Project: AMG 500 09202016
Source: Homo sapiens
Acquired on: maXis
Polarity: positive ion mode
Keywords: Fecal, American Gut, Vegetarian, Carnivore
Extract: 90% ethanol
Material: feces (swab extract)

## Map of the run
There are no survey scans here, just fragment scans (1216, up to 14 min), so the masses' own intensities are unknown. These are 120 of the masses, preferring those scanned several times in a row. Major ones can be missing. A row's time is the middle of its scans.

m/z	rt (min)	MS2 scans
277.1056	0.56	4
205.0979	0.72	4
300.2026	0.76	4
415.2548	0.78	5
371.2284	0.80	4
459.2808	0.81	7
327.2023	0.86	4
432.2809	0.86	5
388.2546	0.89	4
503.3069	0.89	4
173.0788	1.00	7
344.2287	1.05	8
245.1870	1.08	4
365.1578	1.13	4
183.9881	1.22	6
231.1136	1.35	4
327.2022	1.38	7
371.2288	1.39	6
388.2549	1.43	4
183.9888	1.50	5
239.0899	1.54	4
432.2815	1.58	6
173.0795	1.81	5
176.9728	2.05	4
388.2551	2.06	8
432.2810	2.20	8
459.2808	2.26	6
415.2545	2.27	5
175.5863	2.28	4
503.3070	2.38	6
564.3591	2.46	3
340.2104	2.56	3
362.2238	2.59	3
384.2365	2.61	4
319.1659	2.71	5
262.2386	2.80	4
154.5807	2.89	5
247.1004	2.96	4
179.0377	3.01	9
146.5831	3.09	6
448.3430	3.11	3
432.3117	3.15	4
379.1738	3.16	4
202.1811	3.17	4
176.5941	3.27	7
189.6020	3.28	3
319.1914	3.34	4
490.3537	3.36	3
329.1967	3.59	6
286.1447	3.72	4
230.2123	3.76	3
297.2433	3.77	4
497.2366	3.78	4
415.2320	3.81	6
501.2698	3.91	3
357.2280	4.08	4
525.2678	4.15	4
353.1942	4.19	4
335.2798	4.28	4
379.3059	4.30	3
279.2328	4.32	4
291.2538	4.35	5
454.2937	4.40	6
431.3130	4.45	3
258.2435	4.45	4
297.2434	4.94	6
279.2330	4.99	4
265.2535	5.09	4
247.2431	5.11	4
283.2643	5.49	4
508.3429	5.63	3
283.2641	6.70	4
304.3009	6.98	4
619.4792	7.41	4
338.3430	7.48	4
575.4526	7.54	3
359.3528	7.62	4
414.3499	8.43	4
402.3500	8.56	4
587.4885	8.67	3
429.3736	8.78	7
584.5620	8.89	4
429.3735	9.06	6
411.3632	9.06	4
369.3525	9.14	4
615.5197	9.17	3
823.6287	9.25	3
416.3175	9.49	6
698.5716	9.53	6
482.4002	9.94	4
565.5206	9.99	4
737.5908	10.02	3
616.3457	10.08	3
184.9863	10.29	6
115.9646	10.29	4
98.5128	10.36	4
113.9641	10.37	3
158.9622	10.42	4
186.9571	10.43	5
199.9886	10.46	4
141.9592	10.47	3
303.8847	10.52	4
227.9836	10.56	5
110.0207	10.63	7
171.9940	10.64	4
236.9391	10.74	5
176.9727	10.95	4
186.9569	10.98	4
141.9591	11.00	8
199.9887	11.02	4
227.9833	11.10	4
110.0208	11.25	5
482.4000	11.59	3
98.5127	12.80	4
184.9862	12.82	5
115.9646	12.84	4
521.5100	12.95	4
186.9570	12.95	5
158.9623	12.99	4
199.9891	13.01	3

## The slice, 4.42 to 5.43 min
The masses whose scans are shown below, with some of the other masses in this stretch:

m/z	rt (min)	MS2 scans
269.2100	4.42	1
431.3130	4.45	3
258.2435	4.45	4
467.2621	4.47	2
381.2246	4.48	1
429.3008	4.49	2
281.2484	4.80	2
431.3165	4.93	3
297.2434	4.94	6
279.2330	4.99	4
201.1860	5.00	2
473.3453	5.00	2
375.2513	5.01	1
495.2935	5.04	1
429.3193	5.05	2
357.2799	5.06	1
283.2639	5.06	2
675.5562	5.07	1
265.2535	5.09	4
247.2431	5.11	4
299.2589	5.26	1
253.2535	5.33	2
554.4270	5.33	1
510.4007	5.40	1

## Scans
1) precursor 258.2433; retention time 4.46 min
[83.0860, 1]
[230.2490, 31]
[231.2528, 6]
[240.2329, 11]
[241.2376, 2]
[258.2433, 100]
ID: Ion C15H32NO2+, likely [M+H]+ of C15H31NO2; structure open. (p = 0.95).
Peak formulas, by exact mass: 83.0860: C6H11+; 230.2490: C14H32NO+ (loss of CO); 240.2329: C15H30NO+ (loss of H2O); 258.2433: C15H32NO2+ precursor

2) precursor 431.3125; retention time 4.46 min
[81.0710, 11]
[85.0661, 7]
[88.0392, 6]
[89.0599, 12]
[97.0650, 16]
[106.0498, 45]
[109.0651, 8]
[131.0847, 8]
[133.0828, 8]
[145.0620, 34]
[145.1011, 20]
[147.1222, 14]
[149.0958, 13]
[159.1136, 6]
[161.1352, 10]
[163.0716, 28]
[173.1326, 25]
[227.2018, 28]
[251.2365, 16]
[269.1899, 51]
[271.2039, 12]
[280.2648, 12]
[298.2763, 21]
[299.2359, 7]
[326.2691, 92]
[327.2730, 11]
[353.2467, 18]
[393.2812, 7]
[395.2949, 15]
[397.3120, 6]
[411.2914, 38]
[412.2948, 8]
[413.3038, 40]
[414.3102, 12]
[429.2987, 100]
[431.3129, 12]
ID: Ion C22H43N2O6+, likely [M+H]+ of C22H42N2O6; structure open. (p = 0.97). Class: Carboxylic acids and derivatives.
Chance of each structure for C22H42N2O6 [M+H]+: 0.20 N-3-hydroxy-13-methyl-hexadecanoyl glycyl-serine, CC(C)CCCCCCCCCCCC(O)CC(=O)NCC(=O)NC(CO)C(=O)O; 0.04 CCCCCCCCCCCCCCC(O)CC(=O)NCC(=O)NC(CO)C(=O)O (in silico); 0.03 CCCC(C)CCCCCCCCCC(O)CC(=O)NCC(=O)NC(CO)C(=O)O; 0.73 something else
Peak formulas, by exact mass: 81.0710: C6H9+; 85.0661: C5H9O+; 88.0392: C3H6NO2+; 97.0650: C6H9O+; 106.0498: C3H8NO3+; 109.0651: C7H9O+; 145.0620: C5H9N2O3+; 145.1011: C11H13+; 149.0958: C10H13O+; 159.1136: C7H15N2O2+; 163.0716: C5H11N2O4+; 173.1326: C13H17+; 227.2018: C14H27O2+; 251.2365: C17H31O+; 269.1899: C19H25O+; 271.2039: C14H27N2O3+; 280.2648: C18H34NO+; 298.2763: C18H36NO2+; 326.2691: C19H36NO3+; 353.2467: C19H33N2O4+; 413.3038: C22H41N2O5+ (loss of H2O); 431.3129: C22H43N2O6+ precursor

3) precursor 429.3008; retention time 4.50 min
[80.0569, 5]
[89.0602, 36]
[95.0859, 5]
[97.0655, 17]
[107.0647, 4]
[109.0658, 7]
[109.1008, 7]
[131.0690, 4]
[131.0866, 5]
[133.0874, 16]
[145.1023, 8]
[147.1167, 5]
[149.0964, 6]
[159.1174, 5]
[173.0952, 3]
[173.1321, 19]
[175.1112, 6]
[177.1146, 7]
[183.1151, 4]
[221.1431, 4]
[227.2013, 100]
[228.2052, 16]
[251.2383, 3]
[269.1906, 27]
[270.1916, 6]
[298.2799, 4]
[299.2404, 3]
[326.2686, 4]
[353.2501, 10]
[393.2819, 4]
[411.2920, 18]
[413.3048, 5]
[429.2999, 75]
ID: Ion C27H41O4+, likely [M+H]+ of C27H40O4; structure open. (p = 0.70).
Chance of each structure for C27H40O4 [M+H]+: 0.07 CC1C=CC2(OC1)OC1CC3C4CCC5CC(O)CCC5(C)C4CC(=O)C3(C)C1C2C; 0.06 Neoruscogenin, C=C1CCC2(OC1)OC1CC3C4CC=C5CC(O)CC(O)C5(C)C4CCC3(C)C1C2C; 0.04 CC1CCC2(OC1)OC1CC3C4CC(O)C5=CC(=O)CCC5(C)C4CCC3(C)C1C2C; 0.03 CC1CCC2(OC1)OC1CC3C4CC=C5CCCCC5(C)C4CC(=O)C3(C)C1C2CO; 0.80 something else
Peak formulas, by exact mass: 95.0859: C7H11+; 97.0655: C6H9O+; 109.0658: C7H9O+; 109.1008: C8H13+; 131.0866: C10H11+; 145.1023: C11H13+; 147.1167: C11H15+; 149.0964: C10H13O+; 159.1174: C12H15+; 173.1321: C13H17+; 227.2013: C14H27O2+; 269.1906: C19H25O+; 353.2501: C24H33O2+ (loss of C3H8O2); 411.2920: C27H39O3+ (loss of H2O); 429.2999: C27H41O4+ precursor

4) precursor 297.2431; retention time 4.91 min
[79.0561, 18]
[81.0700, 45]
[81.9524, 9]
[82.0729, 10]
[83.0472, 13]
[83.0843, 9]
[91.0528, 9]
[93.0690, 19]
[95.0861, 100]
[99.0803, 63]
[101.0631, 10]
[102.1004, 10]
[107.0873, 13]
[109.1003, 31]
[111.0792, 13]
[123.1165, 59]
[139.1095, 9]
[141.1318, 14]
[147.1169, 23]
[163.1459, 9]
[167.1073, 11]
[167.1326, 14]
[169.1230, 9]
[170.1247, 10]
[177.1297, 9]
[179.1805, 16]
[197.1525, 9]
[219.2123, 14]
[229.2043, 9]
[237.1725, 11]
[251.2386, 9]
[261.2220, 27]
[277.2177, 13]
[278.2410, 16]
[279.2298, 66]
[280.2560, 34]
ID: Composition C18H33O3+; not identified further. (p = 1.00).
Peak formulas, by exact mass: 81.0700: C6H9+; 95.0861: C7H11+; 99.0803: C6H11O+; 123.1165: C9H15+; 147.1169: C11H15+; 167.1073: C10H15O2+; 169.1230: C10H17O2+; 179.1805: C13H23+; 219.2123: C16H27+ (loss of C2H6O3); 251.2386: C17H31O+ (loss of CH2O2); 261.2220: C18H29O+ (loss of 2 H2O)

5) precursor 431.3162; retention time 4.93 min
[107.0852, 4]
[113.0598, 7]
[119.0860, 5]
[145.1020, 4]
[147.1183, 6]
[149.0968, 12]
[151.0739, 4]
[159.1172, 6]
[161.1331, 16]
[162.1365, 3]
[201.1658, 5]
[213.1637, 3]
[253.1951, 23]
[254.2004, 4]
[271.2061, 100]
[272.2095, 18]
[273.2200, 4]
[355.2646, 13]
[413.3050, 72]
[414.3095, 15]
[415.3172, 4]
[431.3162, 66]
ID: Composition C27H43O4+; not identified further. (p = 1.00). Class: Steroids and steroid derivatives.
Peak formulas, by exact mass: 107.0852: C8H11+; 113.0598: C6H9O2+; 119.0860: C9H11+; 145.1020: C11H13+; 147.1183: C11H15+; 149.0968: C10H13O+; 159.1172: C12H15+; 161.1331: C12H17+; 253.1951: C19H25+; 271.2061: C19H27O+; 355.2646: C24H35O2+ (loss of C3H8O2); 413.3050: C27H41O3+ (loss of H2O); 431.3162: C27H43O4+ precursor

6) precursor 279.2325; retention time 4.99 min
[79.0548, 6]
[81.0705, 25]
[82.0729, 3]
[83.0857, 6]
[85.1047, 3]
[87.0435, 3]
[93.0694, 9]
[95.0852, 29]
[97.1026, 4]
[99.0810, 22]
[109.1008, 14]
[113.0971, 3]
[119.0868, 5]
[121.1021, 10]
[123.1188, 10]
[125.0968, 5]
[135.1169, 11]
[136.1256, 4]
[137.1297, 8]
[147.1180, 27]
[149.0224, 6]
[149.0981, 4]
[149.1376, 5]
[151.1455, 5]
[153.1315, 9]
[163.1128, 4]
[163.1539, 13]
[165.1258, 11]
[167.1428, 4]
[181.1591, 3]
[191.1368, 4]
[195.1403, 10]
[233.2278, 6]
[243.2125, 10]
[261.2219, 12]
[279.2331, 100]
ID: Composition C18H31O2+; not identified further. (p = 1.00).
Peak formulas, by exact mass: 79.0548: C6H7+; 81.0705: C6H9+; 83.0857: C6H11+; 87.0435: C4H7O2+; 93.0694: C7H9+; 95.0852: C7H11+; 99.0810: C6H11O+; 109.1008: C8H13+; 113.0971: C7H13O+; 119.0868: C9H11+; 121.1021: C9H13+; 125.0968: C8H13O+; 135.1169: C10H15+; 147.1180: C11H15+; 163.1128: C11H15O+; 167.1428: C11H19O+; 181.1591: C12H21O+ (loss of C6H10O); 233.2278: C17H29+ (loss of CH2O2); 243.2125: C18H27+ (loss of 2 H2O); 261.2219: C18H29O+ (loss of H2O); 279.2331: C18H31O2+ precursor

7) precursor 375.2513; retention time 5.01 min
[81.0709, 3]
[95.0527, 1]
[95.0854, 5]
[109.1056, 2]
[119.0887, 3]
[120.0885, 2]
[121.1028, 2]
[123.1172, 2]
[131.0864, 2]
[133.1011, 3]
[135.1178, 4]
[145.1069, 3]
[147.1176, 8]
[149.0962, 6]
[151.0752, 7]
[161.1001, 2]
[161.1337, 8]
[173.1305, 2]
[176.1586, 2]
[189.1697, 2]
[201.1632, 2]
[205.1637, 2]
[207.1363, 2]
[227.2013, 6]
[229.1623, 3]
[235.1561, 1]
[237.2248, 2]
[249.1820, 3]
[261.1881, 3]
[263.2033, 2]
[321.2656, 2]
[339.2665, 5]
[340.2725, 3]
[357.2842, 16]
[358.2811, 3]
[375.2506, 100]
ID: Best ion formula, uncertain: C21H36NaO4+. (p = 0.53).
Peak formulas, by exact mass: 81.0709: C6H9+; 95.0854: C7H11+; 123.1172: C9H15+; 131.0864: C10H11+; 133.1011: C10H13+; 135.1178: C10H15+; 147.1176: C11H15+; 149.0962: C10H13O+; 151.0752: C9H11O2+; 161.1337: C12H17+; 207.1363: C11H20NaO2+; 227.2013: C14H27O2+; 249.1820: C14H26NaO2+; 375.2506: C21H36NaO4+ precursor

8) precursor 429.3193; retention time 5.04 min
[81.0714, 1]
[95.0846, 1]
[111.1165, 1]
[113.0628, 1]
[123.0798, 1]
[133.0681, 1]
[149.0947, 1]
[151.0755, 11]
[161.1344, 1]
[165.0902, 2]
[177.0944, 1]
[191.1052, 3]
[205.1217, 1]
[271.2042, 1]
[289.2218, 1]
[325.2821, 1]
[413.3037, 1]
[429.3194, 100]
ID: Tentatively Laureth-5, CCCCCCCCCCCCOCCOCCOCCOCCOCCO or a related isomer (C22H46O6, [M+Na]+). This scan alone may not settle the call. (p = 0.67).
Chance of each structure for C22H46O6 [M+Na]+: 0.30 Laureth-5, CCCCCCCCCCCCOCCOCCOCCOCCOCCO; 0.07 CCCCCCCCOCCOCCOCCOCCOCCOCCCC; 0.63 something else
Peak formulas, by exact mass: 111.1165: C8H15+; 151.0755: C9H11O2+; 429.3194: C22H46NaO6+ precursor

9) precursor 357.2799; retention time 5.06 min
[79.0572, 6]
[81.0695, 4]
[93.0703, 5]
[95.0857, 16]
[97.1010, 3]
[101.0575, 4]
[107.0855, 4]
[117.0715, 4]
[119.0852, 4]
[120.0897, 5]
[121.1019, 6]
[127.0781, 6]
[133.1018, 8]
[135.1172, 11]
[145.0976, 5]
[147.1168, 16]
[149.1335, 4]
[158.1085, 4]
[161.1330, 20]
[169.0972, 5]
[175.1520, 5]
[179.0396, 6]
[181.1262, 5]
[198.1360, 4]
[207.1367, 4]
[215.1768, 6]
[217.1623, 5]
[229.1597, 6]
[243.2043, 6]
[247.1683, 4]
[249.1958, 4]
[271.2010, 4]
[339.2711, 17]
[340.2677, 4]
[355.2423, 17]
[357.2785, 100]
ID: Composition C24H37O2+; not identified further.

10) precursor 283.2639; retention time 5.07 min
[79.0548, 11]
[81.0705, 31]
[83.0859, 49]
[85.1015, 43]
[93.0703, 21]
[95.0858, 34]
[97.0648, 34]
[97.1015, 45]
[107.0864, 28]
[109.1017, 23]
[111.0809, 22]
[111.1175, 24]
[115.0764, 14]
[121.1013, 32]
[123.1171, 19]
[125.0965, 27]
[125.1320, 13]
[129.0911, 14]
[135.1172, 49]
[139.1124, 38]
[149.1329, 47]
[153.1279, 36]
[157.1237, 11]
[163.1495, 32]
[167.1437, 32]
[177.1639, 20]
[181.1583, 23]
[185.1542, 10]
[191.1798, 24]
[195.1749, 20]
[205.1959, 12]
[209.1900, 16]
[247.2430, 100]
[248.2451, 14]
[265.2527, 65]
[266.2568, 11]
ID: Composition C18H35O2+; not identified further. (p = 1.00).
Peak formulas, by exact mass: 79.0548: C6H7+; 81.0705: C6H9+; 83.0859: C6H11+; 85.1015: C6H13+; 93.0703: C7H9+; 95.0858: C7H11+; 97.0648: C6H9O+; 97.1015: C7H13+; 107.0864: C8H11+; 109.1017: C8H13+; 111.0809: C7H11O+; 111.1175: C8H15+; 115.0764: C6H11O2+; 121.1013: C9H13+; 123.1171: C9H15+; 125.0965: C8H13O+; 125.1320: C9H17+; 129.0911: C7H13O2+; 135.1172: C10H15+; 139.1124: C9H15O+; 149.1329: C11H17+; 153.1279: C10H17O+; 157.1237: C9H17O2+; 167.1437: C11H19O+; 181.1583: C12H21O+; 185.1542: C11H21O2+ (loss of C7H14); 195.1749: C13H23O+ (loss of C5H12O); 205.1959: C15H25+; 209.1900: C14H25O+ (loss of C4H10O); 247.2430: C18H31+ (loss of 2 H2O); 265.2527: C18H33O+ (loss of H2O)

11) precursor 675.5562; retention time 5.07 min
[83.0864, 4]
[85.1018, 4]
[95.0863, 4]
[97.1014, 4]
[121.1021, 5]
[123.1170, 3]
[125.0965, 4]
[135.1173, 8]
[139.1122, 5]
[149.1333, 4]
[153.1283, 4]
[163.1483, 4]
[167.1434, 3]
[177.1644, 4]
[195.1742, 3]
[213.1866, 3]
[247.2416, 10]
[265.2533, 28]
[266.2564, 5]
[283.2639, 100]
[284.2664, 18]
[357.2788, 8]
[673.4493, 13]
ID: Tentative formulas, best first: C42H75O6+ 0.55. If right, neutral C42H74O6, [M+H]+. If C42H75O6+: assigned ions: 357.2788 C24H37O2+, 283.2639 C18H35O2+, 265.2533 C18H33O+, 247.2416 C18H31+, 163.1483 C12H19+, 149.1333 C11H17+, 139.1122 C9H15O+, 135.1173 C10H15+, 125.0965 C8H13O+, 121.1021 C9H13+, 83.0864 C6H11+.

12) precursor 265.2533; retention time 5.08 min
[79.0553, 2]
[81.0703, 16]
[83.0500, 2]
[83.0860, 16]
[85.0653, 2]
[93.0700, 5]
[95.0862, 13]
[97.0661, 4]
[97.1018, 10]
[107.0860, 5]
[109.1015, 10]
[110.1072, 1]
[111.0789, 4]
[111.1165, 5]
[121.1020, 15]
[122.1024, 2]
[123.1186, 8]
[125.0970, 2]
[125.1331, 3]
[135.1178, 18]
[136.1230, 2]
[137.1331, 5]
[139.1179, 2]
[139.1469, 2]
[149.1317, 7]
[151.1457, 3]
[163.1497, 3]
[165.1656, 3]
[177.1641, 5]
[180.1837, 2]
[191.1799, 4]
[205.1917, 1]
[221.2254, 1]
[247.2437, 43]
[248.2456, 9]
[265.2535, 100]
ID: Composition C18H33O+; not identified further. (p = 1.00). Class: Fatty Acyls.
Peak formulas, by exact mass: 79.0553: C6H7+; 81.0703: C6H9+; 83.0500: C5H7O+; 83.0860: C6H11+; 93.0700: C7H9+; 95.0862: C7H11+; 97.1018: C7H13+; 107.0860: C8H11+; 109.1015: C8H13+; 111.1165: C8H15+; 121.1020: C9H13+; 125.0970: C8H13O+; 125.1331: C9H17+; 135.1178: C10H15+; 137.1331: C10H17+; 177.1641: C13H21+ (loss of C5H12O); 191.1799: C14H23+ (loss of C4H10O); 247.2437: C18H31+ (loss of H2O); 265.2535: C18H33O+ precursor

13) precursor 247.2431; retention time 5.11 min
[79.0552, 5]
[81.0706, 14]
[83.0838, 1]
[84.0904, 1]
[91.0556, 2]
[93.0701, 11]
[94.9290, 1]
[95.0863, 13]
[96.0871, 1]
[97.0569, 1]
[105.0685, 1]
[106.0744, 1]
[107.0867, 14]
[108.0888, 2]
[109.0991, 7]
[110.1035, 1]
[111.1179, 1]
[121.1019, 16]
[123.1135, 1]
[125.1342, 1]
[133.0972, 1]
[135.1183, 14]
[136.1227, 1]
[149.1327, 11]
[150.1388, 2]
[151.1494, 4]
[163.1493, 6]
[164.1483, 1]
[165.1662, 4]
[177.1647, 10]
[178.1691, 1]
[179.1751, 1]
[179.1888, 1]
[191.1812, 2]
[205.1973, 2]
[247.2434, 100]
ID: Composition C18H31+; not identified further. (p = 1.00).
Peak formulas, by exact mass: 79.0552: C6H7+; 81.0706: C6H9+; 93.0701: C7H9+; 95.0863: C7H11+; 107.0867: C8H11+; 111.1179: C8H15+; 121.1019: C9H13+; 149.1327: C11H17+ (loss of C7H14); 151.1494: C11H19+ (loss of C7H12); 163.1493: C12H19+ (loss of C6H12); 177.1647: C13H21+ (loss of C5H10); 191.1812: C14H23+ (loss of C4H8); 247.2434: C18H31+ precursor

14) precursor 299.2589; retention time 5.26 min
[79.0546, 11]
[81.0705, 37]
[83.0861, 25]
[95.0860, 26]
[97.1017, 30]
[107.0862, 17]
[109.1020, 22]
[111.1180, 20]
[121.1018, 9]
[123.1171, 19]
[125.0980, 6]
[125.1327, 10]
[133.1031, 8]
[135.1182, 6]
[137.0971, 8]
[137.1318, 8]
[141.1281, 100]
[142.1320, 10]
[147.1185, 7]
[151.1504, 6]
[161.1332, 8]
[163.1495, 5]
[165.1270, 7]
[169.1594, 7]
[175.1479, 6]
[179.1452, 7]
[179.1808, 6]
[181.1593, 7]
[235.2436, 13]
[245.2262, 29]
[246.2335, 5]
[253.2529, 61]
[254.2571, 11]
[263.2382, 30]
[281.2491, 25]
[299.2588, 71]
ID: Composition C18H35O3+; not identified further. (p = 1.00). Class: Fatty Acyls.
Peak formulas, by exact mass: 79.0546: C6H7+; 81.0705: C6H9+; 83.0861: C6H11+; 95.0860: C7H11+; 97.1017: C7H13+; 107.0862: C8H11+; 109.1020: C8H13+; 111.1180: C8H15+; 121.1018: C9H13+; 123.1171: C9H15+; 125.1327: C9H17+; 135.1182: C10H15+; 137.0971: C9H13O+; 141.1281: C9H17O+; 161.1332: C12H17+; 163.1495: C12H19+; 169.1594: C11H21O+; 179.1808: C13H23+; 181.1593: C12H21O+; 235.2436: C17H31+ (loss of CH2O2 + H2O); 245.2262: C18H29+ (loss of 3 H2O); 253.2529: C17H33O+ (loss of CH2O2); 263.2382: C18H31O+ (loss of 2 H2O); 281.2491: C18H33O2+ (loss of H2O); 299.2588: C18H35O3+ precursor

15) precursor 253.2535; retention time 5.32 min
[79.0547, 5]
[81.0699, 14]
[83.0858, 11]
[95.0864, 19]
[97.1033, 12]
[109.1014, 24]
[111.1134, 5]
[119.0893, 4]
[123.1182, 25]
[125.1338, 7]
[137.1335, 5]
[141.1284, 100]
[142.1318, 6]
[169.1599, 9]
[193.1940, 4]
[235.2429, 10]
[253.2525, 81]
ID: Composition C17H33O+; not identified further. (p = 1.00).
Peak formulas, by exact mass: 79.0547: C6H7+; 81.0699: C6H9+; 83.0858: C6H11+; 95.0864: C7H11+; 109.1014: C8H13+; 123.1182: C9H15+; 125.1338: C9H17+; 137.1335: C10H17+; 141.1284: C9H17O+; 169.1599: C11H21O+ (loss of C6H12); 235.2429: C17H31+ (loss of H2O); 253.2525: C17H33O+ precursor

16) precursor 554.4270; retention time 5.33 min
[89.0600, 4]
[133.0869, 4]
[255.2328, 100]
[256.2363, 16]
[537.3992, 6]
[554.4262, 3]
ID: Likely CCCCCCCCCCCCCC(=O)OCCOCCOCCOCCOCCOCCOCCO or a close isomer (C28H56O9, [M+NH4]+). (p = 0.74). Class: Fatty Acyls.
Peak formulas, by exact mass: 89.0600: C4H9O2+; 255.2328: C16H31O2+; 537.3992: C28H57O9+ (loss of NH3); 554.4262: C28H60NO9+ precursor

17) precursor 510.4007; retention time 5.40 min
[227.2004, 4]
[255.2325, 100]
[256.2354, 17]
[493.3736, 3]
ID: Tentatively CCCCCCCCCCCCCC(=O)OCCOCCOCCOCCOCCOCCO or a related isomer (C26H52O8, [M+NH4]+). (p = 0.59). Class: Fatty Acyls.
Peak formulas, by exact mass: 227.2004: C14H27O2+; 255.2325: C16H31O2+

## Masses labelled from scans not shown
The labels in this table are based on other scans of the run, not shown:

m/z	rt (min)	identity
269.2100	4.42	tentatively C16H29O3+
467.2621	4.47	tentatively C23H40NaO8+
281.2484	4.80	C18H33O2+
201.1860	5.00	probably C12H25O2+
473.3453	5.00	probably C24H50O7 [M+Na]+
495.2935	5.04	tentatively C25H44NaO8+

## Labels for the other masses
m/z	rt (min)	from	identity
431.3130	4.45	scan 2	probably C22H42N2O6 [M+H]+
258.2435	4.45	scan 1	probably C15H31NO2 [M+H]+
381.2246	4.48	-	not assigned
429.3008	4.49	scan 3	probably C27H40O4 [M+H]+
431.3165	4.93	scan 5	C27H43O4+
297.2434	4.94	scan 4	C18H33O3+
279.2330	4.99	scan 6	C18H31O2+
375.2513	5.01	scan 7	tentatively C21H36NaO4+
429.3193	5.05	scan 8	tentatively Laureth-5 or an isomer, C22H46O6 [M+Na]+, usually a lab contaminant
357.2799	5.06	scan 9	probably C24H37O2+
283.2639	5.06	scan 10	C18H35O2+
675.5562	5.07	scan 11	not assigned
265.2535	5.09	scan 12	C18H33O+
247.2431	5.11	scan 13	C18H31+
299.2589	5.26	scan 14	C18H35O3+
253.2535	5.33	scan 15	C17H33O+
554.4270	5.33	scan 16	likely CCCCCCCCCCCCCC(=O)OCCOCCOCCOCCOCCOCCOCCO or an isomer, C28H56O9 [M+NH4]+, usually a lab contaminant
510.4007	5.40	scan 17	tentatively CCCCCCCCCCCCCC(=O)OCCOCCOCCOCCOCCOCCO or an isomer, C26H52O8 [M+NH4]+, usually a lab contaminant